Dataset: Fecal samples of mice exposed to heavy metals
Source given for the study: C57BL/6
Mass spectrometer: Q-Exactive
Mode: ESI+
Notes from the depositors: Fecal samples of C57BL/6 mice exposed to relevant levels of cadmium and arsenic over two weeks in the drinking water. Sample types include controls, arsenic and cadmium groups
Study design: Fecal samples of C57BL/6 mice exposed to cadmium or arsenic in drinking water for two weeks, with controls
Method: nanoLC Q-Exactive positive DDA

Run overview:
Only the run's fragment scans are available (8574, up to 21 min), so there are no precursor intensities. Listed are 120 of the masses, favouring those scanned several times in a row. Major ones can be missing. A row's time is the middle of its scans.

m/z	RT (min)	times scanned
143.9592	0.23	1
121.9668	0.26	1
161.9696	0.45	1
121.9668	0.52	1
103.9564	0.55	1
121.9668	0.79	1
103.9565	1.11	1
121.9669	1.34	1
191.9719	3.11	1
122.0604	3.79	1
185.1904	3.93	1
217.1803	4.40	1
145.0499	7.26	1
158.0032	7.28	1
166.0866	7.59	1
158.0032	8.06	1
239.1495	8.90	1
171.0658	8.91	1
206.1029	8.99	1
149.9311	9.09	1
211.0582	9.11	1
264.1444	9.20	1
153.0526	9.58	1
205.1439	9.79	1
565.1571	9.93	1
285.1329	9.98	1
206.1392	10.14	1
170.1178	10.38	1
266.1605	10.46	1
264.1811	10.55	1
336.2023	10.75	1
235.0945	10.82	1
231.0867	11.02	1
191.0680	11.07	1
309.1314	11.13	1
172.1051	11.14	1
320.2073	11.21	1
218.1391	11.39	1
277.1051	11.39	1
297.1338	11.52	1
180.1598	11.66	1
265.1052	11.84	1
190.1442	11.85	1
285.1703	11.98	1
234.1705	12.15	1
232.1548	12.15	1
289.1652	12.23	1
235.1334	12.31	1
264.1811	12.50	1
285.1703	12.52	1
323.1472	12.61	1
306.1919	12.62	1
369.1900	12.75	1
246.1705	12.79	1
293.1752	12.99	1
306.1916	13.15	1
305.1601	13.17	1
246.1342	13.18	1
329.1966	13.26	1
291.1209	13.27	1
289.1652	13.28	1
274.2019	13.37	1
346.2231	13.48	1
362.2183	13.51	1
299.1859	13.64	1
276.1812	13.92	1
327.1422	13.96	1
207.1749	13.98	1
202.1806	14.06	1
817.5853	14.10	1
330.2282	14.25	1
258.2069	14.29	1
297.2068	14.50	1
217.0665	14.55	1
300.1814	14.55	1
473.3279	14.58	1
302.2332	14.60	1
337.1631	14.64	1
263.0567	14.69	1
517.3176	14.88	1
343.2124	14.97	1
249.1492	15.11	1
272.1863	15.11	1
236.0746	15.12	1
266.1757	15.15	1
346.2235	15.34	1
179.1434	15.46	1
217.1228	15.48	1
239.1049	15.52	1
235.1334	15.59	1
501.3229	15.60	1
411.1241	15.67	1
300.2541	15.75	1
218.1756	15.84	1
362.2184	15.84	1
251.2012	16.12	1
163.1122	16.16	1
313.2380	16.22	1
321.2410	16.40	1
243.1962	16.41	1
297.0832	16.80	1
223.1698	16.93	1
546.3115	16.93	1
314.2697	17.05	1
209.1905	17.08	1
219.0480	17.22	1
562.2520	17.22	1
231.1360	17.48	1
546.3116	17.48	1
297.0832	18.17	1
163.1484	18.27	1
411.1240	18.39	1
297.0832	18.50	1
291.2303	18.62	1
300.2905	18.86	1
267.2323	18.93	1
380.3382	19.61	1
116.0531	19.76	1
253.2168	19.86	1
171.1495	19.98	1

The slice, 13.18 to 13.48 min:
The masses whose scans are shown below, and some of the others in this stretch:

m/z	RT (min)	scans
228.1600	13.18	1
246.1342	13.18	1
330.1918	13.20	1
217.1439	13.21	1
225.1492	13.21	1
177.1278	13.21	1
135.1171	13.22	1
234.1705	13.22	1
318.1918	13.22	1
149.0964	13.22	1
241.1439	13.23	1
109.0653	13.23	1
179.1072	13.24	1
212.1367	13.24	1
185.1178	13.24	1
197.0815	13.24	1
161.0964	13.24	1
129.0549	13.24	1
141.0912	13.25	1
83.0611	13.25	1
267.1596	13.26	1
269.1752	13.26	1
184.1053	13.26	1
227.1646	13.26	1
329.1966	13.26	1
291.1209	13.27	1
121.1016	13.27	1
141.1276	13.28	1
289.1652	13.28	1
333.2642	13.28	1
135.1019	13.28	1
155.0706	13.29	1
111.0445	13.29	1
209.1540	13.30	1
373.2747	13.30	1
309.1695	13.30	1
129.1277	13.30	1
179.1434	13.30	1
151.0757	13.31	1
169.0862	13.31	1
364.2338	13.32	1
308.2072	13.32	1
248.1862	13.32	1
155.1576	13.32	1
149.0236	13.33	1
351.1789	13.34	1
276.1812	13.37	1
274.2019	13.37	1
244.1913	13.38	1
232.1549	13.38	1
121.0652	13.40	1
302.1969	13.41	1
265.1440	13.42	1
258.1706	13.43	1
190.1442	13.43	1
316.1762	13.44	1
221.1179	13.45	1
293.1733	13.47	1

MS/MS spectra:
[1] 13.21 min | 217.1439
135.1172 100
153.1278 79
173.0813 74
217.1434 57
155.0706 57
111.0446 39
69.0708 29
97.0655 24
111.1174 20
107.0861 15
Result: Composition C11H21O4+; not identified further. Estimated probability 1.00.
Annotated peaks:
  69.0708 C5H9+ loss of C6H12O4
  97.0655 C6H9O+ loss of C5H12O3
  107.0861 C8H11+
  111.0446 C6H7O2+
  111.1174 C8H15+ loss of C3H6O4
  135.1172 C10H15+
  153.1278 C10H17O+ loss of CH2O2 + H2O
  155.0706 C8H11O3+
  173.0813 C8H13O4+ loss of C3H8
  217.1434 precursor

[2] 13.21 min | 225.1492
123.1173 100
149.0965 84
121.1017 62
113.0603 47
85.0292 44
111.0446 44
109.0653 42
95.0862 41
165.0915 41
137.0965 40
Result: Composition C13H21O3+; not identified further. Estimated probability 1.00.
Annotated peaks:
  85.0292 C4H5O2+ loss of C9H16O
  95.0862 C7H11+ loss of C6H10O3
  109.0653 C7H9O+ loss of C6H12O2
  111.0446 C6H7O2+ loss of C7H14O
  113.0603 C6H9O2+ loss of C7H12O
  121.1017 C9H13+ loss of C4H8O3
  123.1173 C9H15+ loss of C4H6O3
  137.0965 C9H13O+ loss of C4H8O2
  149.0965 C10H13O+ loss of C3H8O2
  165.0915 C10H13O2+ loss of C3H8O

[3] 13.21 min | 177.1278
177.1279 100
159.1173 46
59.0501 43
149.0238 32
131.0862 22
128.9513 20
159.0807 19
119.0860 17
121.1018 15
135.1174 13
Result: Composition C12H17O+; not identified further. Estimated probability 1.00.
Annotated peaks:
  59.0501 C3H7O+ loss of C9H10
  119.0860 C9H11+ loss of C3H6O
  121.1018 C9H13+ loss of C3H4O
  131.0862 C10H11+ loss of C2H6O
  135.1174 C10H15+ loss of C2H2O
  159.1173 C12H15+ loss of H2O
  177.1279 precursor

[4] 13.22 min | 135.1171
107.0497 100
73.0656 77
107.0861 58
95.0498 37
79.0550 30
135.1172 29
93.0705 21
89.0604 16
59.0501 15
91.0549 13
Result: Composition C10H15+; not identified further. Possibly formed in the source.

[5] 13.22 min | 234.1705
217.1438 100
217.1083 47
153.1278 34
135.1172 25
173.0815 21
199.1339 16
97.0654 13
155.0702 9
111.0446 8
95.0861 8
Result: Tentatively Undecanedioic acid, O=C(O)CCCCCCCCCC(=O)O (C11H20O4, [M+NH4]+). Estimated probability 0.63.
Candidates for C11H20O4 [M+NH4]+, with the chance of each:
  Undecanedioic acid, O=C(O)CCCCCCCCCC(=O)O: 0.63
  other: 0.37
Annotated peaks:
  95.0861 C7H11+
  97.0654 C6H9O+
  111.0446 C6H7O2+
  135.1172 C10H15+
  153.1278 C10H17O+
  199.1339 C11H19O3+ loss of H2O + NH3
  217.1438 C11H21O4+ loss of NH3

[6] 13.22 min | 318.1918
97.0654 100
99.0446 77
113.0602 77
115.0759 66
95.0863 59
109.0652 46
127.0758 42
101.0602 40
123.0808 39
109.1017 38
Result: Ion C15H28NO6+, likely [M+NH4]+ of C15H24O6; structure open. Estimated probability 0.91.
Annotated peaks:
  95.0863 C7H11+
  97.0654 C6H9O+
  99.0446 C5H7O2+
  101.0602 C5H9O2+
  109.0652 C7H9O+
  109.1017 C8H13+
  113.0602 C6H9O2+
  115.0759 C6H11O2+
  123.0808 C8H11O+ loss of C7H17NO5
  127.0758 C7H11O2+ loss of C8H17NO4

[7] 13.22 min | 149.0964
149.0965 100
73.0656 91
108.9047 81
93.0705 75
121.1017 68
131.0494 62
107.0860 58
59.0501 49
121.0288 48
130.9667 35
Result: Composition C10H13O+; not identified further. Estimated probability 1.00.
Annotated peaks:
  59.0501 C3H7O+ loss of C7H6
  73.0656 C4H9O+ loss of C6H4
  93.0705 C7H9+ loss of C3H4O
  107.0860 C8H11+ loss of C2H2O
  121.1017 C9H13+ loss of CO
  149.0965 precursor

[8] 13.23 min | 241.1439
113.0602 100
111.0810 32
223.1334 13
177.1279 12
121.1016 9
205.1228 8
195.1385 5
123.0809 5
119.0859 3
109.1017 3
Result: Composition C13H21O4+; not identified further. Estimated probability 0.98.
Annotated peaks:
  111.0810 C7H11O+ loss of C6H10O3
  113.0602 C6H9O2+ loss of C7H12O2
  121.1016 C9H13+ loss of C4H8O4
  123.0809 C8H11O+ loss of C5H10O3
  177.1279 C12H17O+ loss of CH2O2 + H2O
  195.1385 C12H19O2+ loss of CH2O2
  205.1228 C13H17O2+ loss of 2 H2O
  223.1334 C13H19O3+ loss of H2O

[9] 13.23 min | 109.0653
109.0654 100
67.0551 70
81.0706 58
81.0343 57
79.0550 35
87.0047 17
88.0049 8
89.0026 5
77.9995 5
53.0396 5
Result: Composition C7H9O+; not identified further. Estimated probability 1.00.
Annotated peaks:
  53.0396 C4H5+ loss of C3H4O
  67.0551 C5H7+ loss of C2H2O
  79.0550 C6H7+ loss of CH2O
  81.0343 C5H5O+ loss of C2H4
  81.0706 C6H9+ loss of CO
  109.0654 precursor

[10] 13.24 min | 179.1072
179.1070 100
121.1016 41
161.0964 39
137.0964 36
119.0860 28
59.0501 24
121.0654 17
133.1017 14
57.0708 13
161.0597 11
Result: Composition C11H15O2+; not identified further. Estimated probability 1.00.
Annotated peaks:
  57.0708 C4H9+ loss of C7H6O2
  59.0501 C3H7O+ loss of C8H8O
  119.0860 C9H11+ loss of C2H4O2
  121.0654 C8H9O+ loss of C3H6O
  121.1016 C9H13+ loss of C2H2O2
  133.1017 C10H13+ loss of CH2O2
  137.0964 C9H13O+ loss of C2H2O
  161.0964 C11H13O+ loss of H2O
  179.1070 precursor

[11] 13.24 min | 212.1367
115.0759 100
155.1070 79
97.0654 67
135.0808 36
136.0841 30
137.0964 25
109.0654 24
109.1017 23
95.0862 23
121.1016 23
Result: Ion C12H19O3+, likely [M+H]+ of C12H18O3; structure open. What was isolated is the M+1 isotope of that ion. Estimated probability 0.79.

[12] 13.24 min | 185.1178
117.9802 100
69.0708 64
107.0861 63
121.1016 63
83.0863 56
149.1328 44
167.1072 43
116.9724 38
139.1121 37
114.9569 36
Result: Ion C10H17O3+, likely [M+H]+ of C10H16O3; structure open. Estimated probability 0.89.
Annotated peaks:
  69.0708 C5H9+ loss of C5H8O3
  83.0863 C6H11+ loss of C4H6O3
  107.0861 C8H11+ loss of C2H6O3
  121.1016 C9H13+ loss of CH2O2 + H2O
  139.1121 C9H15O+ loss of CH2O2
  167.1072 C10H15O2+ loss of H2O

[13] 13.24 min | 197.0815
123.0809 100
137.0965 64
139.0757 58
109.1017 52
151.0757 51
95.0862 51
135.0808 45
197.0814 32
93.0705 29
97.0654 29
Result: Ion C10H13O4+, likely [M+H]+ of C10H12O4; structure open. Estimated probability 0.78.
Annotated peaks:
  93.0705 C7H9+ loss of C3H4O4
  95.0862 C7H11+ loss of C3H2O4
  97.0654 C6H9O+ loss of C4H4O3
  109.1017 C8H13+ loss of C2O4
  123.0809 C8H11O+ loss of C2H2O3
  135.0808 C9H11O+ loss of CH2O3
  139.0757 C8H11O2+ loss of C2H2O2
  151.0757 C9H11O2+ loss of CH2O2
  197.0814 precursor

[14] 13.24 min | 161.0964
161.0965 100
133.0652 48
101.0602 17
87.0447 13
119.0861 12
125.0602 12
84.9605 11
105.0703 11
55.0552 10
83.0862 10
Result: Ion formula probably C11H13O+. Estimated probability 0.78.
Annotated peaks:
  55.0552 C4H7+ loss of C7H6O
  105.0703 C8H9+ loss of C3H4O
  119.0861 C9H11+ loss of C2H2O
  133.0652 C9H9O+ loss of C2H4
  161.0965 precursor

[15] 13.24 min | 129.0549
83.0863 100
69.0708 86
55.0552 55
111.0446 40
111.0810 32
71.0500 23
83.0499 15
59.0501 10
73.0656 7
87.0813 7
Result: Ion C6H9O3+, likely [M+H]+ of C6H8O3; structure open. Estimated probability 0.82.
Annotated peaks:
  55.0552 C4H7+ loss of C2H2O3
  59.0501 C3H7O+ loss of C3H2O2
  71.0500 C4H7O+ loss of C2H2O2
  73.0656 C4H9O+ loss of C2O2
  83.0499 C5H7O+ loss of CH2O2
  111.0446 C6H7O2+ loss of H2O

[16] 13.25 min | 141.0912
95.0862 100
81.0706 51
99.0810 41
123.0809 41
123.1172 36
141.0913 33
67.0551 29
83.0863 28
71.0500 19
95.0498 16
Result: Composition C8H13O2+; not identified further. Estimated probability 1.00.
Annotated peaks:
  67.0551 C5H7+ loss of C3H6O2
  71.0500 C4H7O+ loss of C4H6O
  81.0706 C6H9+ loss of C2H4O2
  83.0863 C6H11+ loss of C2H2O2
  95.0498 C6H7O+ loss of C2H6O
  95.0862 C7H11+ loss of CH2O2
  99.0810 C6H11O+ loss of C2H2O
  123.0809 C8H11O+ loss of H2O
  141.0913 precursor

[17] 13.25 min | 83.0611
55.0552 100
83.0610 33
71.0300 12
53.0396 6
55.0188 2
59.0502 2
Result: Ion C4H7N2+, likely [M+H]+ of C4H6N2; structure open.

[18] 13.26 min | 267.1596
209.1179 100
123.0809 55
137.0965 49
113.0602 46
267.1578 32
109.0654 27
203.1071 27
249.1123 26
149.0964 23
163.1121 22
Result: Composition C15H23O4+; not identified further. Estimated probability 1.00.
Annotated peaks:
  109.0654 C7H9O+ loss of C8H14O3
  113.0602 C6H9O2+ loss of C9H14O2
  123.0809 C8H11O+ loss of C7H12O3
  137.0965 C9H13O+ loss of C6H10O3
  149.0964 C10H13O+ loss of C5H10O3
  163.1121 C11H15O+ loss of C4H8O3
  203.1071 C13H15O2+
  209.1179 C12H17O3+ loss of C3H6O
  267.1578 precursor

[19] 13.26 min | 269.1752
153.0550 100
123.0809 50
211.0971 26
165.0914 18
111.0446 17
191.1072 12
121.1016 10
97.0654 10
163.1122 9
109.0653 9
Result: Ion C15H25O4+, likely [M+H]+ of C15H24O4; structure open. Estimated probability 0.82.
Annotated peaks:
  97.0654 C6H9O+ loss of C9H16O3
  109.0653 C7H9O+ loss of C8H16O3
  111.0446 C6H7O2+ loss of C9H18O2
  121.1016 C9H13+ loss of C6H12O4
  123.0809 C8H11O+ loss of C7H14O3
  153.0550 C8H9O3+ loss of C7H16O
  163.1122 C11H15O+ loss of C4H10O3
  165.0914 C10H13O2+ loss of C5H12O2
  191.1072 C12H15O2+
  211.0971 C11H15O4+ loss of C4H10

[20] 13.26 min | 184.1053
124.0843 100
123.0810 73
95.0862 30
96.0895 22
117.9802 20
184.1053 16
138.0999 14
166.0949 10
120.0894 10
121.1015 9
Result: Composition C10H15O3+; not identified further. What was isolated is the M+1 isotope of that ion.

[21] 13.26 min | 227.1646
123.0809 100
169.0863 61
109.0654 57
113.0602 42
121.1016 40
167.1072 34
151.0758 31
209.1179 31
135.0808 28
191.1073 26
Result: Ion C13H23O3+, likely [M+H]+ of C13H22O3; structure open. Estimated probability 0.96.
Annotated peaks:
  109.0654 C7H9O+ loss of C6H14O2
  113.0602 C6H9O2+ loss of C7H14O
  121.1016 C9H13+ loss of C4H10O3
  123.0809 C8H11O+ loss of C5H12O2
  167.1072 C10H15O2+ loss of C3H8O
  169.0863 C9H13O3+ loss of C4H10

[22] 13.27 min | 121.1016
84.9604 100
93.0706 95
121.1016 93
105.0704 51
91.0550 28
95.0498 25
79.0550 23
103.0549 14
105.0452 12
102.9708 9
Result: Composition C9H13+; not identified further. Estimated probability 1.00.
Candidates for C9H14O [M+H-H2O]+, with the chance of each:
  2-methylocta-3,5,7-trien-2-ol, C=CC=CC=CC(C)(C)O: 0.06
  nona-3,5,7-trien-2-ol, CC=CC=CC=CC(C)O: 0.06
  2,6-dimethylhept-5-en-3-yn-2-ol, CC(C)=CC#CC(C)(C)O: 0.04
  other: 0.84
Annotated peaks:
  79.0550 C6H7+ loss of C3H6
  91.0550 C7H7+ loss of C2H6
  93.0706 C7H9+ loss of C2H4
  105.0704 C8H9+ loss of CH4
  121.1016 precursor

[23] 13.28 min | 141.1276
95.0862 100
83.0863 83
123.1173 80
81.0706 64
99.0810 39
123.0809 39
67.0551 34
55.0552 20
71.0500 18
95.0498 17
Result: Composition C9H17O+; not identified further. Estimated probability 1.00.
Annotated peaks:
  55.0552 C4H7+ loss of C5H10O
  67.0551 C5H7+ loss of C4H10O
  71.0500 C4H7O+ loss of C5H10
  81.0706 C6H9+ loss of C3H8O
  83.0863 C6H11+ loss of C3H6O
  95.0862 C7H11+ loss of C2H6O
  99.0810 C6H11O+ loss of C3H6
  123.1173 C9H15+ loss of H2O

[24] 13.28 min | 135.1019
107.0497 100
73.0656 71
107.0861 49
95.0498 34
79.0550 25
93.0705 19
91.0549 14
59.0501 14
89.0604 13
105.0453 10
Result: Composition C6H15O3+; not identified further.

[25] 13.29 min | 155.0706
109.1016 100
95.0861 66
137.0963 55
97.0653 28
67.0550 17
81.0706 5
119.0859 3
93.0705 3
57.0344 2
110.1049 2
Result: Ion C8H11O3+, likely [M+H]+ of C8H10O3; structure open. Some main peaks are unassigned, so the spectrum may be mixed.

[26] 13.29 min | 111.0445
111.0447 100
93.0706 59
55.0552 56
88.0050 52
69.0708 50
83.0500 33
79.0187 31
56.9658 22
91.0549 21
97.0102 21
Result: Ion C6H7O2+, likely [M+H]+ of C6H6O2; structure open.

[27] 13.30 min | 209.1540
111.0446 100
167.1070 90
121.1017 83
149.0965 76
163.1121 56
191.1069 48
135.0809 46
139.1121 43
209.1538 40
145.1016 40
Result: Composition C13H21O2+; not identified further. Estimated probability 1.00.
Annotated peaks:
  111.0446 C6H7O2+ loss of C7H14
  121.1017 C9H13+ loss of C4H8O2
  135.0809 C9H11O+ loss of C4H10O
  139.1121 C9H15O+ loss of C4H6O
  145.1016 C11H13+
  149.0965 C10H13O+ loss of C3H8O
  163.1121 C11H15O+ loss of C2H6O
  167.1070 C10H15O2+ loss of C3H6
  209.1538 precursor

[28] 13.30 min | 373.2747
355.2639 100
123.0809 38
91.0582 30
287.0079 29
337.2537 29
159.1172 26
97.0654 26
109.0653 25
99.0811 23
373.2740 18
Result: Composition C24H37O3+; not identified further. Estimated probability 0.99. Class: Steroids and steroid derivatives.
Candidates for C24H38O4 [M+H-H2O]+, with the chance of each:
  7alpha-hydroxy-3-oxo-5beta-cholan-24-oate, CC(CCC(=O)O)C1CCC2C3C(O)CC4CC(=O)CCC4(C)C3CCC12C: 0.05
  3beta,6beta-Dihydroxychol-4-en-24-oic Acid, CC(CCC(=O)O)C1CCC2C3CC(O)C4=CC(O)CCC4(C)C3CCC12C: 0.05
  other: 0.90
Annotated peaks:
  97.0654 C6H9O+
  99.0811 C6H11O+
  109.0653 C7H9O+
  123.0809 C8H11O+
  159.1172 C12H15+
  337.2537 C24H33O+ loss of 2 H2O
  355.2639 C24H35O2+ loss of H2O
  373.2740 precursor

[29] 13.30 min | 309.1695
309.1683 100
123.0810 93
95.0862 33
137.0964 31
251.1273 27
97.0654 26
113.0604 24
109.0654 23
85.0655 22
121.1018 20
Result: Formula candidates: C17H25O5+ 0.66; C15H26NaO5+ 0.12. Under C17H25O5+: fragments: 137.0964 C9H13O+, 123.0810 C8H11O+, 121.1018 C9H13+, 113.0604 C6H9O2+, 109.0654 C7H9O+, 97.0654 C6H9O+, 95.0862 C7H11+, 85.0655 C5H9O+.

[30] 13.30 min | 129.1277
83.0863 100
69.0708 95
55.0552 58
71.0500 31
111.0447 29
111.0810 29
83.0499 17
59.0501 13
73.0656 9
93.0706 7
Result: Ion C8H17O+, likely [M+H]+ of C8H16O; structure open. Estimated probability 0.96.
Candidates for C8H16O [M+H]+, with the chance of each:
  1-Octen-3-ol, C=CC(O)CCCCC: 0.11
  3,4-dimethylhexanal, CCC(C)C(C)CC=O: 0.03
  other: 0.86
Annotated peaks:
  55.0552 C4H7+ loss of C4H10O
  59.0501 C3H7O+ loss of C5H10
  69.0708 C5H9+ loss of C3H8O
  71.0500 C4H7O+ loss of C4H10
  73.0656 C4H9O+ loss of C4H8
  83.0863 C6H11+ loss of C2H6O

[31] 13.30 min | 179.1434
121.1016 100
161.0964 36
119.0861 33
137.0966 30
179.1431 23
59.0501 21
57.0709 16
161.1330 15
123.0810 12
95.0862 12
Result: Composition C12H19O+; not identified further. Estimated probability 1.00.
Annotated peaks:
  57.0709 C4H9+ loss of C8H10O
  59.0501 C3H7O+ loss of C9H12
  95.0862 C7H11+ loss of C5H8O
  119.0861 C9H11+ loss of C3H8O
  121.1016 C9H13+ loss of C3H6O
  123.0810 C8H11O+ loss of C4H8
  137.0966 C9H13O+ loss of C3H6
  161.1330 C12H17+ loss of H2O
  179.1431 precursor

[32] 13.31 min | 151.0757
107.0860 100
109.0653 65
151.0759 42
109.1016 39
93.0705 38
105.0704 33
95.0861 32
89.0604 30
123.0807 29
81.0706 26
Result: Composition C9H11O2+; not identified further. Estimated probability 1.00.
Annotated peaks:
  81.0706 C6H9+ loss of C3H2O2
  93.0705 C7H9+ loss of C2H2O2
  95.0861 C7H11+ loss of C2O2
  105.0704 C8H9+ loss of CH2O2
  107.0860 C8H11+ loss of CO2
  109.0653 C7H9O+ loss of C2H2O
  123.0807 C8H11O+ loss of CO
  151.0759 precursor

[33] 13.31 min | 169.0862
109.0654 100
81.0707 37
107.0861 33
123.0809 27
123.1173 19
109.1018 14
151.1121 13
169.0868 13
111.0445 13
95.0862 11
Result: Composition C9H13O3+; not identified further. Estimated probability 0.99.
Annotated peaks:
  81.0707 C6H9+ loss of C3H4O3
  95.0862 C7H11+ loss of C2H2O3
  107.0861 C8H11+ loss of CH2O3
  109.0654 C7H9O+ loss of C2H4O2
  111.0445 C6H7O2+ loss of C3H6O
  123.0809 C8H11O+ loss of CH2O2
  169.0868 precursor

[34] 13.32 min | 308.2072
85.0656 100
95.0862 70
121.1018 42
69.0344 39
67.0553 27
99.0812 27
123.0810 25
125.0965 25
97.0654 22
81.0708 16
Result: Ion C14H30NO6+, likely [M+NH4]+ of C14H26O6; structure open. Estimated probability 0.98.
Annotated peaks:
  67.0553 C5H7+
  69.0344 C4H5O+
  81.0708 C6H9+
  85.0656 C5H9O+
  95.0862 C7H11+
  97.0654 C6H9O+
  99.0812 C6H11O+
  121.1018 C9H13+
  123.0810 C8H11O+
  125.0965 C8H13O+

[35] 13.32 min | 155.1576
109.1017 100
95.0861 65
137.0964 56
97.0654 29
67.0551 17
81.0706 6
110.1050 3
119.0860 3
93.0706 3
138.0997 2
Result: Unknown.

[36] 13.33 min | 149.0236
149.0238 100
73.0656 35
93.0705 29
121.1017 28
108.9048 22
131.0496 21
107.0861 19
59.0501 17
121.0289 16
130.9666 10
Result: Composition C8H5O3+; not identified further. Possibly formed in the source.

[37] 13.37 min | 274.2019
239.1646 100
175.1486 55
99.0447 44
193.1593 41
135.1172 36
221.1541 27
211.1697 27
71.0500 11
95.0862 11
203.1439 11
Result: Ion C14H28NO4+, likely [M+NH4]+ of C14H24O4; structure open. Estimated probability 0.94.
Annotated peaks:
  71.0500 C4H7O+
  95.0862 C7H11+ loss of C7H17NO4
  99.0447 C5H7O2+ loss of C9H21NO2
  135.1172 C10H15+
  175.1486 C13H19+
  193.1593 C13H21O+
  203.1439 C14H19O+
  211.1697 C13H23O2+ loss of CH5NO2
  221.1541 C14H21O2+ loss of 2 H2O + NH3
  239.1646 C14H23O3+ loss of H2O + NH3

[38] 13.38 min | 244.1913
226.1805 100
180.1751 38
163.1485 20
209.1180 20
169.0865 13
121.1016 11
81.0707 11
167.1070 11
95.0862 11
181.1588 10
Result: Ion C13H26NO3+, likely [M+H]+ of C13H25NO3; structure open. Estimated probability 0.94. Class: Fatty Acyls.
Candidates for C13H25NO3 [M+H]+, with the chance of each:
  13-amino-13-oxotridecanoic acid, NC(=O)CCCCCCCCCCCC(=O)O (in silico): 0.21
  other: 0.79
Annotated peaks:
  81.0707 C6H9+ loss of C7H17NO3
  95.0862 C7H11+ loss of C6H15NO3
  121.1016 C9H13+
  163.1485 C12H19+
  167.1070 C10H15O2+
  180.1751 C12H22N+ loss of CH2O2 + H2O
  181.1588 C12H21O+ loss of CH5NO2
  226.1805 C13H24NO2+ loss of H2O

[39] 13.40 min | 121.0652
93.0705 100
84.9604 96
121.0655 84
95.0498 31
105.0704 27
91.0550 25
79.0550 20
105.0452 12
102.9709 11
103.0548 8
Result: Composition C8H9O+; not identified further. Estimated probability 1.00.
Annotated peaks:
  79.0550 C6H7+ loss of C2H2O
  91.0550 C7H7+ loss of CH2O
  93.0705 C7H9+ loss of CO
  95.0498 C6H7O+ loss of C2H2
  103.0548 C8H7+ loss of H2O
  121.0655 precursor

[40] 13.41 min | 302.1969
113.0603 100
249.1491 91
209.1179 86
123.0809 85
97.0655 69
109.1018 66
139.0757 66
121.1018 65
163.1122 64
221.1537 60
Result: Ion C15H28NO5+, likely [M+NH4]+ of C15H24O5; structure open. Estimated probability 0.92.
Annotated peaks:
  97.0655 C6H9O+
  109.1018 C8H13+ loss of C7H15NO5
  113.0603 C6H9O2+ loss of C9H19NO3
  121.1018 C9H13+ loss of C6H15NO5
  123.0809 C8H11O+ loss of C7H17NO4
  139.0757 C8H11O2+ loss of C7H17NO3
  163.1122 C11H15O+
  209.1179 C12H17O3+
  249.1491 C15H21O3+ loss of 2 H2O + NH3

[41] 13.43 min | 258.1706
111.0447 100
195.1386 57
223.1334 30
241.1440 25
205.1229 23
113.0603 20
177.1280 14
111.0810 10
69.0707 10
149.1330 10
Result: Composition C13H24NO4+; not identified further. Estimated probability 1.00.
Annotated peaks:
  69.0707 C5H9+ loss of C8H15NO4
  111.0447 C6H7O2+ loss of C7H17NO2
  111.0810 C7H11O+ loss of C6H13NO3
  113.0603 C6H9O2+ loss of C7H15NO2
  149.1330 C11H17+ loss of C2H7NO4
  177.1280 C12H17O+
  195.1386 C12H19O2+ loss of CH5NO2
  205.1229 C13H17O2+ loss of 2 H2O + NH3
  223.1334 C13H19O3+ loss of H2O + NH3
  241.1440 C13H21O4+ loss of NH3

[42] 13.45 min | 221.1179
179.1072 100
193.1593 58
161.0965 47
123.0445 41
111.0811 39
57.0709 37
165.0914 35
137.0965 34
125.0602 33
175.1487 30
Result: Composition C13H17O3+; not identified further. Estimated probability 1.00.
Annotated peaks:
  57.0709 C4H9+ loss of C9H8O3
  111.0811 C7H11O+ loss of C6H6O2
  123.0445 C7H7O2+ loss of C6H10O
  125.0602 C7H9O2+ loss of C6H8O
  137.0965 C9H13O+ loss of C4H4O2
  161.0965 C11H13O+ loss of C2H4O2
  165.0914 C10H13O2+ loss of C3H4O
  179.1072 C11H15O2+ loss of C2H2O

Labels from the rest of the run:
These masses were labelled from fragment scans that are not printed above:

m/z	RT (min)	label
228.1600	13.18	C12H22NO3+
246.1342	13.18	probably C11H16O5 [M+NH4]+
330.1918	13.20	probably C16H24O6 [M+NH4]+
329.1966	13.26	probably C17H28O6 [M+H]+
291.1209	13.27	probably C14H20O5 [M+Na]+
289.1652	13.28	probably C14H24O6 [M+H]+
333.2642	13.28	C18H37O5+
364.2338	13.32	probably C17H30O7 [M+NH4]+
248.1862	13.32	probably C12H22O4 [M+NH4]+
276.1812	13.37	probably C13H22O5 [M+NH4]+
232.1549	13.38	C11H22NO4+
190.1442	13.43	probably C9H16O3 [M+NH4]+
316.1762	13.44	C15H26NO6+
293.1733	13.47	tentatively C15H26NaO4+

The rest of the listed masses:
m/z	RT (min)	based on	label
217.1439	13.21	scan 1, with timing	probably [M+H]+ of the molecule that gives 234.1705 (tentatively Undecanedioic acid)
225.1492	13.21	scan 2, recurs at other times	C13H21O3+ (perhaps background, or a peak's tail)
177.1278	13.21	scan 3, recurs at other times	C12H17O+ (perhaps background, or a peak's tail)
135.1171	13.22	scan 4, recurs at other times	probably C10H15+ (perhaps background, or a peak's tail)
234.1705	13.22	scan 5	tentatively Undecanedioic acid, C11H20O4 [M+NH4]+
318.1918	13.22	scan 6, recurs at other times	probably C15H24O6 [M+NH4]+ (perhaps background, or a peak's tail)
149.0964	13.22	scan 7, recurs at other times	C10H13O+ (perhaps background, or a peak's tail)
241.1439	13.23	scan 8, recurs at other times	C13H21O4+ (perhaps background, or a peak's tail)
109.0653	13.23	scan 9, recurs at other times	C7H9O+ (perhaps background, or a peak's tail)
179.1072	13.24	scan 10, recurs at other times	C11H15O2+ (perhaps background, or a peak's tail)
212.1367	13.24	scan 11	perhaps an isotope peak of C12H19O3+
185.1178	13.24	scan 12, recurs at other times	probably C10H16O3 [M+H]+ (perhaps background, or a peak's tail)
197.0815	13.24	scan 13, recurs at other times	probably C10H12O4 [M+H]+ (perhaps background, or a peak's tail)
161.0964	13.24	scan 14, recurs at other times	tentatively C11H13O+ (perhaps background, or a peak's tail)
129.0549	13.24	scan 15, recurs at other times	probably C6H8O3 [M+H]+ (perhaps background, or a peak's tail)
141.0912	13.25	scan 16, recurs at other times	C8H13O2+ (perhaps background, or a peak's tail)
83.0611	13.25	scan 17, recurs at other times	probably C4H6N2 [M+H]+ (perhaps background, or a peak's tail)
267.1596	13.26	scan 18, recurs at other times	C15H23O4+ (perhaps background, or a peak's tail)
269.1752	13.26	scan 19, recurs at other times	probably C15H24O4 [M+H]+ (perhaps background, or a peak's tail)
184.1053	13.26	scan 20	perhaps an isotope peak of C10H15O3+
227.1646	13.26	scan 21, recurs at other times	probably C13H22O3 [M+H]+ (perhaps background, or a peak's tail)
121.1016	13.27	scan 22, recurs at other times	C9H13+ (perhaps background, or a peak's tail)
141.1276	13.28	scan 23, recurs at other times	C9H17O+ (perhaps background, or a peak's tail)
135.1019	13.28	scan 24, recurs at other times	probably C6H15O3+ (perhaps background, or a peak's tail)
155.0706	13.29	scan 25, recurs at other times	probably C8H10O3 [M+H]+ (the spectrum may be mixed) (perhaps background, or a peak's tail)
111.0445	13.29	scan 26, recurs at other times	probably C6H6O2 [M+H]+ (perhaps background, or a peak's tail)
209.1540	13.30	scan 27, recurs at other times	C13H21O2+ (perhaps background, or a peak's tail)
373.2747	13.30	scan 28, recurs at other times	C24H37O3+ (perhaps background, or a peak's tail)
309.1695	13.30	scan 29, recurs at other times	unlabelled (perhaps background, or a peak's tail)
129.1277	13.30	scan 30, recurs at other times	probably C8H16O [M+H]+ (perhaps background, or a peak's tail)
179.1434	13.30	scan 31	C12H19O+
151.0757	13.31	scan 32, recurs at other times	C9H11O2+ (perhaps background, or a peak's tail)
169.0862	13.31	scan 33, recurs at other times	C9H13O3+ (perhaps background, or a peak's tail)
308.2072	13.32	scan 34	probably C14H26O6 [M+NH4]+
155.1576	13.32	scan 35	unlabelled
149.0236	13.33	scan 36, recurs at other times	probably C8H5O3+ (perhaps background, or a peak's tail)
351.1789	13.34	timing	probably [M+Na]+ of the molecule that gives 329.1966 (C17H28O6)
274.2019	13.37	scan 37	probably C14H24O4 [M+NH4]+
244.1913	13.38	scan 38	probably C13H25NO3 [M+H]+
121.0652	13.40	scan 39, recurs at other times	C8H9O+ (perhaps background, or a peak's tail)
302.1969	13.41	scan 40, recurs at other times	probably C15H24O5 [M+NH4]+ (perhaps background, or a peak's tail)
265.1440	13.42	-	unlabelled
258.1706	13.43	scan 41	C13H24NO4+
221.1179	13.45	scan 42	C13H17O3+

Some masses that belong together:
- At 13.22 min, 2 masses probably come from one molecule, tentatively Undecanedioic acid (C11H20O4): 234.1705 [M+NH4]+ and 217.1439 [M+H]+.
- At 13.26 min, 2 masses probably come from one molecule, C17H28O6: 329.1966 [M+H]+ and 351.1789 [M+Na]+.